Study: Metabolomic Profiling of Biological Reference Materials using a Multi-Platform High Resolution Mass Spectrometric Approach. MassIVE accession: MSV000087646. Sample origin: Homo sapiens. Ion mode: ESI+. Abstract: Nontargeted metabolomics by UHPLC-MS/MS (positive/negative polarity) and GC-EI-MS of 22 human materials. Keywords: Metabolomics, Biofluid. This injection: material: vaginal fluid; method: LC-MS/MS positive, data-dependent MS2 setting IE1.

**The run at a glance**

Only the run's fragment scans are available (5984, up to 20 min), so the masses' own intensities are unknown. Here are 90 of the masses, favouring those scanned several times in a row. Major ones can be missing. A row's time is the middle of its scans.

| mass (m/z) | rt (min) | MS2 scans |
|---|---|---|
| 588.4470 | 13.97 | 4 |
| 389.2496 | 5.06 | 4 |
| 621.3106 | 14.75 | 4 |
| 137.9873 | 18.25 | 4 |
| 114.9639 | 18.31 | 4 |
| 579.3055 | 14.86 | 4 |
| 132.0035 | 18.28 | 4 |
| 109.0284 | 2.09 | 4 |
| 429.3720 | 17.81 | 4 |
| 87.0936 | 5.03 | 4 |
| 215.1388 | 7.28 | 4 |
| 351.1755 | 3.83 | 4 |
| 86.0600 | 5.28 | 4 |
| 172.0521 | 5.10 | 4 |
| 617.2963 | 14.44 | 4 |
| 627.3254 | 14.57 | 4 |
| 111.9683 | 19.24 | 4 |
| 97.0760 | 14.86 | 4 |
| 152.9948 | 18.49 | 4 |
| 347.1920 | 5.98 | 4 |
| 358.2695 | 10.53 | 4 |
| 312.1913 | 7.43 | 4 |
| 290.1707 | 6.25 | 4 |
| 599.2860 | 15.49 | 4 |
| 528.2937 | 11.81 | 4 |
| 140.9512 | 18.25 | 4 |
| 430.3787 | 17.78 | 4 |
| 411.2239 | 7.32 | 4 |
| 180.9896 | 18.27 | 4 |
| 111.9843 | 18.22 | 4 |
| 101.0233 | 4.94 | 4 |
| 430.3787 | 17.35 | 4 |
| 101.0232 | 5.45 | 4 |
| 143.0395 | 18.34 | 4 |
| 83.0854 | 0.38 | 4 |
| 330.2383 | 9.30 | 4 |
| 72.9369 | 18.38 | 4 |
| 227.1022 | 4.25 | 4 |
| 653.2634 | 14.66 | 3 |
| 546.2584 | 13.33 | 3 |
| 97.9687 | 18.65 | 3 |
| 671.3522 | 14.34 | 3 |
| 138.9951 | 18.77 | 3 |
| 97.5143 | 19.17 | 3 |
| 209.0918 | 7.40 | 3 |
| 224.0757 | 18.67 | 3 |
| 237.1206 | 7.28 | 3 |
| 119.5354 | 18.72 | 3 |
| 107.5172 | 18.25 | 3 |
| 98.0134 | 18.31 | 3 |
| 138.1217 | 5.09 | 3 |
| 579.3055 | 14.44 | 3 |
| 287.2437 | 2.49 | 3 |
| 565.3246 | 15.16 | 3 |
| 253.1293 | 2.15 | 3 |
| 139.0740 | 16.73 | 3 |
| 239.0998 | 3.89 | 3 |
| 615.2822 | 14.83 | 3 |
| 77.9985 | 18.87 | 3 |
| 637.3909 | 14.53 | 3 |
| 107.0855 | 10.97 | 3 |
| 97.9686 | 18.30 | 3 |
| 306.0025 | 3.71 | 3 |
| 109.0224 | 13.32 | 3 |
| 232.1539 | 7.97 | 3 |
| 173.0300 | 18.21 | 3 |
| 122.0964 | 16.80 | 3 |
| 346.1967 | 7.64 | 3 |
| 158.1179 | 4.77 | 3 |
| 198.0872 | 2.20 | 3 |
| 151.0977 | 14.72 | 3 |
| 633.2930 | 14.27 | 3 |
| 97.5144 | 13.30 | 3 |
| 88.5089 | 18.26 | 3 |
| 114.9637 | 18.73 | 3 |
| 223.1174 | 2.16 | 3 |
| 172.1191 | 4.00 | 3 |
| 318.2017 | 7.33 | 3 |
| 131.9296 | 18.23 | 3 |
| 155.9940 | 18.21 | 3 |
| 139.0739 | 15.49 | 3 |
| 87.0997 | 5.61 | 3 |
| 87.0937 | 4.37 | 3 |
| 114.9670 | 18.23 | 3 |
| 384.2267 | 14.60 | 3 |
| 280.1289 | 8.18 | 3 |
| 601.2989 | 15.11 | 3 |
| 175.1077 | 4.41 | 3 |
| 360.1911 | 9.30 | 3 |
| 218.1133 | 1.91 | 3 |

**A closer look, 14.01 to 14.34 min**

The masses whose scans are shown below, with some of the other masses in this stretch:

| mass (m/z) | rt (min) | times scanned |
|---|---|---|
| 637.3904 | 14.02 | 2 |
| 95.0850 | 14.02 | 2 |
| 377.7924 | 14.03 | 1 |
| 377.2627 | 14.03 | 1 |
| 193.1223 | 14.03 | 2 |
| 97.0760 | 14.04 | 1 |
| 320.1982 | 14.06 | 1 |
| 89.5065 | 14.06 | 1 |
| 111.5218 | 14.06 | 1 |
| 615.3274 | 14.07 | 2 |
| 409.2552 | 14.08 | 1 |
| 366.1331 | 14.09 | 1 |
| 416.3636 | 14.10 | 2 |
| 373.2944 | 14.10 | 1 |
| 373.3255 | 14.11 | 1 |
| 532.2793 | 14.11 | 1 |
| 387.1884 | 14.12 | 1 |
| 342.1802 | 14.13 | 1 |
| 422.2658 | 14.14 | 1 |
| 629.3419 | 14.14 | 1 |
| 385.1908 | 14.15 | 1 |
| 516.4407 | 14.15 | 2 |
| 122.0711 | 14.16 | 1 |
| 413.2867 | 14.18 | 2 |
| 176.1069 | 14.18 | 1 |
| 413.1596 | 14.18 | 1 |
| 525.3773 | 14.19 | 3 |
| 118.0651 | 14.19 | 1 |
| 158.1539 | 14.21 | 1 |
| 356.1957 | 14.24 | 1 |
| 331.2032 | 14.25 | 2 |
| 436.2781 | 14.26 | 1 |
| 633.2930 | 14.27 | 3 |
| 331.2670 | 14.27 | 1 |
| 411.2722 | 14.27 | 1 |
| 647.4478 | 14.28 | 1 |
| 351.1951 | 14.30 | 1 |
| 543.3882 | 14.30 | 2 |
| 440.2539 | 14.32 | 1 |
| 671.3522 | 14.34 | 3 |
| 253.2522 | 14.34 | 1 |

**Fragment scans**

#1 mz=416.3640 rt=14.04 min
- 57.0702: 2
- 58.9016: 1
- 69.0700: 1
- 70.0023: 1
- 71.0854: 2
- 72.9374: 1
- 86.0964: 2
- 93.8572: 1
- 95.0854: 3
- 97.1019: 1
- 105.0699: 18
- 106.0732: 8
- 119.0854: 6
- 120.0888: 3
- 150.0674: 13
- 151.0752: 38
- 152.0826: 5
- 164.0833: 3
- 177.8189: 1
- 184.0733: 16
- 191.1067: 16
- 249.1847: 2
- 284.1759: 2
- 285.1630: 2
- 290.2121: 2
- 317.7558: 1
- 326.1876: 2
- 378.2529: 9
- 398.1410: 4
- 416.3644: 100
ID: Low-mass fragments fit 119.0854 C9H11+, 105.0699 C8H9+, 95.0854 C7H11+, 57.0702 C4H9+.

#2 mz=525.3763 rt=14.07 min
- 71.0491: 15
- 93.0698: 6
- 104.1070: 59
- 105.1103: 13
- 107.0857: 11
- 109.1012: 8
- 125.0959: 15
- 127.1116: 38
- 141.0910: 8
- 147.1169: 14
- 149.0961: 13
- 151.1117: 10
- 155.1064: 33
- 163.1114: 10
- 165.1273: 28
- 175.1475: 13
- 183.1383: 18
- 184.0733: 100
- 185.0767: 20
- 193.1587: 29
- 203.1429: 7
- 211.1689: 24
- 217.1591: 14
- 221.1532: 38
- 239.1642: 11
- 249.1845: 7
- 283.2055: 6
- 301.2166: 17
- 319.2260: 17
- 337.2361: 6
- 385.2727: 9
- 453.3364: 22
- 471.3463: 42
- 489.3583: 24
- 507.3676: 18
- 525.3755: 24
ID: Mass differences fit 3 H2O to 471.3463. Low-mass fragments fit 165.1273 C11H17O+, 163.1114 C11H15O+, 155.1064 C9H15O2+, 151.1117 C10H15O+, 149.0961 C10H13O+, 147.1169 C11H15+, 141.0910 C8H13O2+, 127.1116 C8H15O+, 125.0959 C8H13O+, 109.1012 C8H13+, 107.0857 C8H11+, 104.1070 C5H14NO+, 93.0698 C7H9+, 71.0491 C4H7O+.

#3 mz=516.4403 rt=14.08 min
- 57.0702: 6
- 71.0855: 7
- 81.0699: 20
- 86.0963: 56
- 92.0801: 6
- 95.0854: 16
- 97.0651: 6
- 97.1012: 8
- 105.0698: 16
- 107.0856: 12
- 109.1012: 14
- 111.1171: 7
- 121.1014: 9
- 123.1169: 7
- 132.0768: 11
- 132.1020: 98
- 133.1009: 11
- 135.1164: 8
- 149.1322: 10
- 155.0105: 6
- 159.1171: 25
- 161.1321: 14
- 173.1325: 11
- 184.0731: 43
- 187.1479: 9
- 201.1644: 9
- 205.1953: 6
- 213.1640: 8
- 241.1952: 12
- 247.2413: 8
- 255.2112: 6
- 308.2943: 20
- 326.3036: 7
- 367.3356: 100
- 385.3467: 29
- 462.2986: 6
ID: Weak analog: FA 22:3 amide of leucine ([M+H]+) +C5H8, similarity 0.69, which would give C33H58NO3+. Formula candidates: C33H58NO3+, score 0.85. The first would be C33H57NO3 as [M+H]+. Assuming C33H58NO3+: assigned ions: 385.3467 C27H45O+, 367.3356 C27H43+, 308.2943 C20H38NO+, 255.2112 C19H27+, 247.2413 C18H31+, 241.1952 C18H25+, 213.1640 C16H21+, 205.1953 C15H25+, 201.1644 C15H21+, 187.1479 C14H19+, 173.1325 C13H17+, 161.1321 C12H17+, 159.1171 C12H15+, 149.1322 C11H17+, 135.1164 C10H15+, 133.1009 C10H13+, 132.1020 C6H14NO2+, 123.1169 C9H15+, 121.1014 C9H13+, 111.1171 C8H15+, 109.1012 C8H13+, 107.0856 C8H11+, 105.0698 C8H9+, 97.1012 C7H13+, 97.0651 C6H9O+, 95.0854 C7H11+, 86.0963 C5H12N+, 81.0699 C6H9+, 71.0855 C5H11+, 57.0702 C4H9+.

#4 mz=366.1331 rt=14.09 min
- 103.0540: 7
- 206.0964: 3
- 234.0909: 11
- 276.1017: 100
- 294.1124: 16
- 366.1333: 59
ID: Ion formula probably C21H20NO5+. (p = 0.86).
Annotated peaks:
- 103.0540 = C8H7+
- 234.0909 = C16H12NO+
- 276.1017 = C18H14NO2+
- 294.1124 = C18H16NO3+
- 366.1333 = C21H20NO5+ (precursor)

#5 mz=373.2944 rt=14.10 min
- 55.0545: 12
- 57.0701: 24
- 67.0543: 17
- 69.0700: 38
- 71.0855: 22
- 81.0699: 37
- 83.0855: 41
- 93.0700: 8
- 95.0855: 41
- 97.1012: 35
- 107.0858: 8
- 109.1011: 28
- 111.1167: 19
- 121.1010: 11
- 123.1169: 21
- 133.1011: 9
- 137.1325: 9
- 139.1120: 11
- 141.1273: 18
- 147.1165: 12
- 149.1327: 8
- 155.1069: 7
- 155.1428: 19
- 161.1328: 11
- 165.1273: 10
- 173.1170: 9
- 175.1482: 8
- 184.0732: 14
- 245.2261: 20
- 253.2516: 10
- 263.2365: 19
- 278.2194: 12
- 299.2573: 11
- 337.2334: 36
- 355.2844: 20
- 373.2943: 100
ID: Level 4: C21H40O5 | [M+H]+.
Annotated peaks:
- 55.0545 = C4H7+
- 57.0701 = C4H9+
- 67.0543 = C5H7+
- 69.0700 = C5H9+
- 71.0855 = C5H11+
- 81.0699 = C6H9+
- 83.0855 = C6H11+
- 93.0700 = C7H9+
- 95.0855 = C7H11+
- 97.1012 = C7H13+
- 107.0858 = C8H11+
- 109.1011 = C8H13+
- 111.1167 = C8H15+
- 121.1010 = C9H13+
- 123.1169 = C9H15+
- 133.1011 = C10H13+
- 137.1325 = C10H17+
- 139.1120 = C9H15O+
- 141.1273 = C9H17O+
- 147.1165 = C11H15+
- 149.1327 = C11H17+
- 155.1069 = C9H15O2+
- 155.1428 = C10H19O+
- 161.1328 = C12H17+
- 165.1273 = C11H17O+
- 173.1170 = C9H17O3+
- 175.1482 = C13H19+
- 245.2261 = C18H29+
- 253.2516 = C17H33O+
- 263.2365 = C18H31O+
- 299.2573 = C18H35O3+
- 355.2844 = C21H39O4+
- 373.2943 = C21H41O5+ (precursor)

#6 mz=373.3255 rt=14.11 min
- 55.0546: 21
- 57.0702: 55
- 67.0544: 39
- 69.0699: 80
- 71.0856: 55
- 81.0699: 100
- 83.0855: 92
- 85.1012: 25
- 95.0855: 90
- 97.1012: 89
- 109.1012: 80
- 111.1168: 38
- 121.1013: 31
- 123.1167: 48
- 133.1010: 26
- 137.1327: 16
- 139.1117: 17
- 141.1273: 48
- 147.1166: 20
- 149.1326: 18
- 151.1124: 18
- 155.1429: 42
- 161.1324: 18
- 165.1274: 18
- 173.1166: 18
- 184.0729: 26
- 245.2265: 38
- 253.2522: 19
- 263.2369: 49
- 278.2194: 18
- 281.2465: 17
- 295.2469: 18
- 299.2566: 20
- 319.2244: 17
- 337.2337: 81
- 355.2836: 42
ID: Low-mass fragments fit 165.1274 C11H17O+, 161.1324 C12H17+, 155.1429 C10H19O+, 149.1326 C11H17+, 147.1166 C11H15+, 141.1273 C9H17O+, 139.1117 C9H15O+, 137.1327 C10H17+, 133.1010 C10H13+, 123.1167 C9H15+, 121.1013 C9H13+, 111.1168 C8H15+, 109.1012 C8H13+, 97.1012 C7H13+, 95.0855 C7H11+, 85.1012 C6H13+, 83.0855 C6H11+, 81.0699 C6H9+, 71.0856 C5H11+, 69.0699 C5H9+, 67.0544 C5H7+, 57.0702 C4H9+, 55.0546 C4H7+.

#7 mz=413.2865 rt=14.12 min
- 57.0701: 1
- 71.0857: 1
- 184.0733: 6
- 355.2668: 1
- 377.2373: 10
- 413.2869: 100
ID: Low-mass fragments fit 71.0857 C5H11+, 57.0701 C4H9+.

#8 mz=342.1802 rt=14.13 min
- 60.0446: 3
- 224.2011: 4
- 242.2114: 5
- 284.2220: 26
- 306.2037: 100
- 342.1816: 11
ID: Ion formula probably C16H30ClNNaO3+. (p = 0.70).
Annotated peaks:
- 224.2011 = C14H26NO+
- 242.2114 = C14H28NO2+
- 284.2220 = C16H30NO3+
- 306.2037 = C16H29NNaO3+
- 342.1816 = C16H30ClNNaO3+ (precursor)

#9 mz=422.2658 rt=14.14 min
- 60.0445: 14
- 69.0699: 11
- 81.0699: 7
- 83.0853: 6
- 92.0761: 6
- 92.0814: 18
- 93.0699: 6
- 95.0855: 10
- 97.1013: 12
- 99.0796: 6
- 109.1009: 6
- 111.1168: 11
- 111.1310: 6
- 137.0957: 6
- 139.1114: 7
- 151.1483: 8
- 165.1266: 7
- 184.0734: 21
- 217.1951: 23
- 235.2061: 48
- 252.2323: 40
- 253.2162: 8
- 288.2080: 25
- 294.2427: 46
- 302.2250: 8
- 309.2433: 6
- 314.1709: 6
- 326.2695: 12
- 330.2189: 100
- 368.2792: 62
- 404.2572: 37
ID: Low-mass fragments fit 151.1483 C11H19+, 139.1114 C9H15O+, 137.0957 C9H13O+, 111.1168 C8H15+, 109.1009 C8H13+, 97.1013 C7H13+, 95.0855 C7H11+, 93.0699 C7H9+, 83.0853 C6H11+, 81.0699 C6H9+, 69.0699 C5H9+, 60.0445 C2H6NO+.

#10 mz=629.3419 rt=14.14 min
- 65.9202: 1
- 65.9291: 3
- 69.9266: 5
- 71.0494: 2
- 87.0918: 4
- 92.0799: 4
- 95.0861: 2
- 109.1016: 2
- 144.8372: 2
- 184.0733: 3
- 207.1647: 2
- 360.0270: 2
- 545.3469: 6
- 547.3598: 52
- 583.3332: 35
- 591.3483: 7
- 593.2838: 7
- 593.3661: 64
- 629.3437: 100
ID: Mass differences fit HCl to 593.3661. Low-mass fragments fit 87.0918 C4H11N2+.

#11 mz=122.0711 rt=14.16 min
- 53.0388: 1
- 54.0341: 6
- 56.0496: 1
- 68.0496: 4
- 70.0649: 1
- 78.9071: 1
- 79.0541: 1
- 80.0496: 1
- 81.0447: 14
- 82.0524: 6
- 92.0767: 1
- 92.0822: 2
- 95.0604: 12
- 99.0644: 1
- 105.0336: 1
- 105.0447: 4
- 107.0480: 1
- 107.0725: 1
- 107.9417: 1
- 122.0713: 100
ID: Composition C6H8N3+; not identified further. (p = 1.00).
Annotated peaks:
- 53.0388 = C4H5+
- 54.0341 = C3H4N+
- 56.0496 = C3H6N+
- 68.0496 = C4H6N+
- 80.0496 = C5H6N+
- 81.0447 = C4H5N2+
- 95.0604 = C5H7N2+
- 105.0447 = C6H5N2+
- 122.0713 = C6H8N3+ (precursor)

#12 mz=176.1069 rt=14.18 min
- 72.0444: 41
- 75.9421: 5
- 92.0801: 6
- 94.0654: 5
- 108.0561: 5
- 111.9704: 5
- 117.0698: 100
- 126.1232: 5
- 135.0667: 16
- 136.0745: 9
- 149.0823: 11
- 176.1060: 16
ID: C11H14NO+; most likely C11H13NO as [M+H]+. No structure assigned. (p = 0.90).
Annotated peaks:
- 72.0444 = C3H6NO+
- 94.0654 = C6H8N+
- 117.0698 = C9H9+
- 176.1060 = C11H14NO+ (precursor)

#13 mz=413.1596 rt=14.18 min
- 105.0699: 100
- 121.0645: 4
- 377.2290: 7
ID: Formula candidates: C23H25O7+, score 0.83. The first would be C23H24O7 as [M+H]+. Assuming C23H25O7+: fragment formulas: 121.0645 C8H9O+, 105.0699 C8H9+.

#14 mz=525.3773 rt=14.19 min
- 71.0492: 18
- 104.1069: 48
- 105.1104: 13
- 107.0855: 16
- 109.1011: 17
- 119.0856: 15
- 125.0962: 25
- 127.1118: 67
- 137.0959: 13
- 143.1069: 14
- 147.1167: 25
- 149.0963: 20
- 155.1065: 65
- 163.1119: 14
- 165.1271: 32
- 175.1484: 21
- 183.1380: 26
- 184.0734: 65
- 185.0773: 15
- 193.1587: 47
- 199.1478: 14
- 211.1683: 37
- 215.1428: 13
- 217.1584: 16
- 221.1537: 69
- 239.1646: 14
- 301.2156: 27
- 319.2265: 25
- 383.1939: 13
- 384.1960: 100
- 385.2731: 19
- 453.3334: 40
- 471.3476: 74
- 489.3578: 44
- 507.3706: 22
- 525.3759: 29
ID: Mass differences fit 2 H2O to 489.3578. Low-mass fragments fit 165.1271 C11H17O+, 163.1119 C11H15O+, 155.1065 C9H15O2+, 149.0963 C10H13O+, 147.1167 C11H15+, 143.1069 C8H15O2+, 137.0959 C9H13O+, 127.1118 C8H15O+, 125.0962 C8H13O+, 119.0856 C9H11+, 109.1011 C8H13+, 107.0855 C8H11+, 104.1069 C5H14NO+, 71.0492 C4H7O+.

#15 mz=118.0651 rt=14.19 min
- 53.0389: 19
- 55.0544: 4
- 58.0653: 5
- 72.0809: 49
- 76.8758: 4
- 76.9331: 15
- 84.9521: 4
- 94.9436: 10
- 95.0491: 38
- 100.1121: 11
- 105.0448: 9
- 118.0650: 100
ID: Composition C8H8N+; not identified further.

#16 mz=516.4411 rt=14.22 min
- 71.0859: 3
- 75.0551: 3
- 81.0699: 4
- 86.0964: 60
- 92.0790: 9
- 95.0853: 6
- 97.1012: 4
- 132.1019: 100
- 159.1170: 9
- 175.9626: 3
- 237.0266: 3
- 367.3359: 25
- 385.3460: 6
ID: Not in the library, but it fragments like FA 22:3 amide of leucine offset by +68.0626 = +C5H8. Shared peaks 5, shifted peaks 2. That gives C33H57NO3 ([M+H]+). The scaffold is a hypothesis.
Annotated peaks:
- 81.0699 = C6H9+
- 86.0964 = C5H12N+
- 95.0853 = C7H11+
- 97.1012 = C7H13+
- 132.1019 = C6H14NO2+
- 159.1170 = C12H15+
- 367.3359 = C27H43+
- 385.3460 = C27H45O+

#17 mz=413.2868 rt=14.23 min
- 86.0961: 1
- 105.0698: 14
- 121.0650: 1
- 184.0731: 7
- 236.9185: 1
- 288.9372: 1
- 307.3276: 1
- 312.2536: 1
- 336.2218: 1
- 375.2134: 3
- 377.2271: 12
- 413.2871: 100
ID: Low-mass fragments fit 121.0650 C8H9O+, 105.0698 C8H9+, 86.0961 C5H12N+.

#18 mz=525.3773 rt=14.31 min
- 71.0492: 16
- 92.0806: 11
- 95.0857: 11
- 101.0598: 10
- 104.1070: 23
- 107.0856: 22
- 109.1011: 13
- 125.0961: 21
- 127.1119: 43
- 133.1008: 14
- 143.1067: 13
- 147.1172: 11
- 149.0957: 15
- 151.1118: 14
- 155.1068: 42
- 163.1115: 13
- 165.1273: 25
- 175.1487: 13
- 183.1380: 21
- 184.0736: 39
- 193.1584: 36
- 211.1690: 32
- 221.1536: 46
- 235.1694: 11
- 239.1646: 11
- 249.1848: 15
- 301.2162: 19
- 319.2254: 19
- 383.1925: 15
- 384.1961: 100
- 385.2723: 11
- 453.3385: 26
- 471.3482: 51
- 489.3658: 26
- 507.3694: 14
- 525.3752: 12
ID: Low-mass fragments fit 165.1273 C11H17O+, 163.1115 C11H15O+, 155.1068 C9H15O2+, 151.1118 C10H15O+, 149.0957 C10H13O+, 147.1172 C11H15+, 143.1067 C8H15O2+, 133.1008 C10H13+, 127.1119 C8H15O+, 125.0961 C8H13O+, 109.1011 C8H13+, 107.0856 C8H11+, 104.1070 C5H14NO+, 101.0598 C5H9O2+, 95.0857 C7H11+, 71.0492 C4H7O+.

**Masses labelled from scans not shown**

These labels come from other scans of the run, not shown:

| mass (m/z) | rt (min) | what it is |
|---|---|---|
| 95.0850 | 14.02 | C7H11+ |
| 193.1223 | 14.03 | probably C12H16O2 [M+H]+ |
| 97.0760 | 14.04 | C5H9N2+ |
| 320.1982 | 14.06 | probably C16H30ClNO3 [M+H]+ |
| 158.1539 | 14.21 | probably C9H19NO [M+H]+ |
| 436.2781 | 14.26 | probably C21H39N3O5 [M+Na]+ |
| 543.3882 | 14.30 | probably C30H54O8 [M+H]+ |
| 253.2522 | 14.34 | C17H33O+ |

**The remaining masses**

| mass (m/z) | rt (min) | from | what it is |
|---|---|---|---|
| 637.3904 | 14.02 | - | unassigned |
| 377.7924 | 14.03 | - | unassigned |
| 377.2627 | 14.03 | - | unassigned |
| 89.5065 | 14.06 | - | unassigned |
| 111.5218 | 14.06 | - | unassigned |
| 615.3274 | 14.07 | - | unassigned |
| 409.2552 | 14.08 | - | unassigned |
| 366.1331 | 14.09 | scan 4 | tentatively C21H20NO5+ |
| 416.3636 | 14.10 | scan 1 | unassigned |
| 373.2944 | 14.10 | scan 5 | probably C21H40O5 [M+H]+ |
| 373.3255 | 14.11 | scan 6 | unassigned |
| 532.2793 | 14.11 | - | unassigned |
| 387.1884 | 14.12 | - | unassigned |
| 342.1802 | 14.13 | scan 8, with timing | probably [M+Na]+ of the molecule that gives 320.1982 (C16H30ClNO3) |
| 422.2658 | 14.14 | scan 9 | unassigned |
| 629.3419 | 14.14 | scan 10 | unassigned |
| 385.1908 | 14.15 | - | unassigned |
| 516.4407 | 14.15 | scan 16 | probably C33H57NO3 [M+H]+ |
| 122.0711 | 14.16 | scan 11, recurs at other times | C6H8N3+ (perhaps background, or a peak's tail) |
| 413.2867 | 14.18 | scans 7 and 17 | unassigned |
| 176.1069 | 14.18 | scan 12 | probably C11H13NO [M+H]+ |
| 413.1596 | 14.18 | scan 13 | unassigned |
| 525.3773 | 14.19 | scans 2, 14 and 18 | unassigned |
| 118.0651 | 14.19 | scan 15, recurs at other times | probably C8H8N+ (perhaps background, or a peak's tail) |
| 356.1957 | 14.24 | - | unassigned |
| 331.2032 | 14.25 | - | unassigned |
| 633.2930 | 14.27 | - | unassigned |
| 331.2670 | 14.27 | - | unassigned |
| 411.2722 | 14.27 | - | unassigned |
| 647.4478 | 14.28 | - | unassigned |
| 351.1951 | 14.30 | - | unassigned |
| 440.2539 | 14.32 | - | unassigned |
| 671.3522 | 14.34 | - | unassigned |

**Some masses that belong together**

- At 14.06 min, 2 masses probably come from one molecule, C16H30ClNO3: 320.1982 [M+H]+ and 342.1802 [M+Na]+.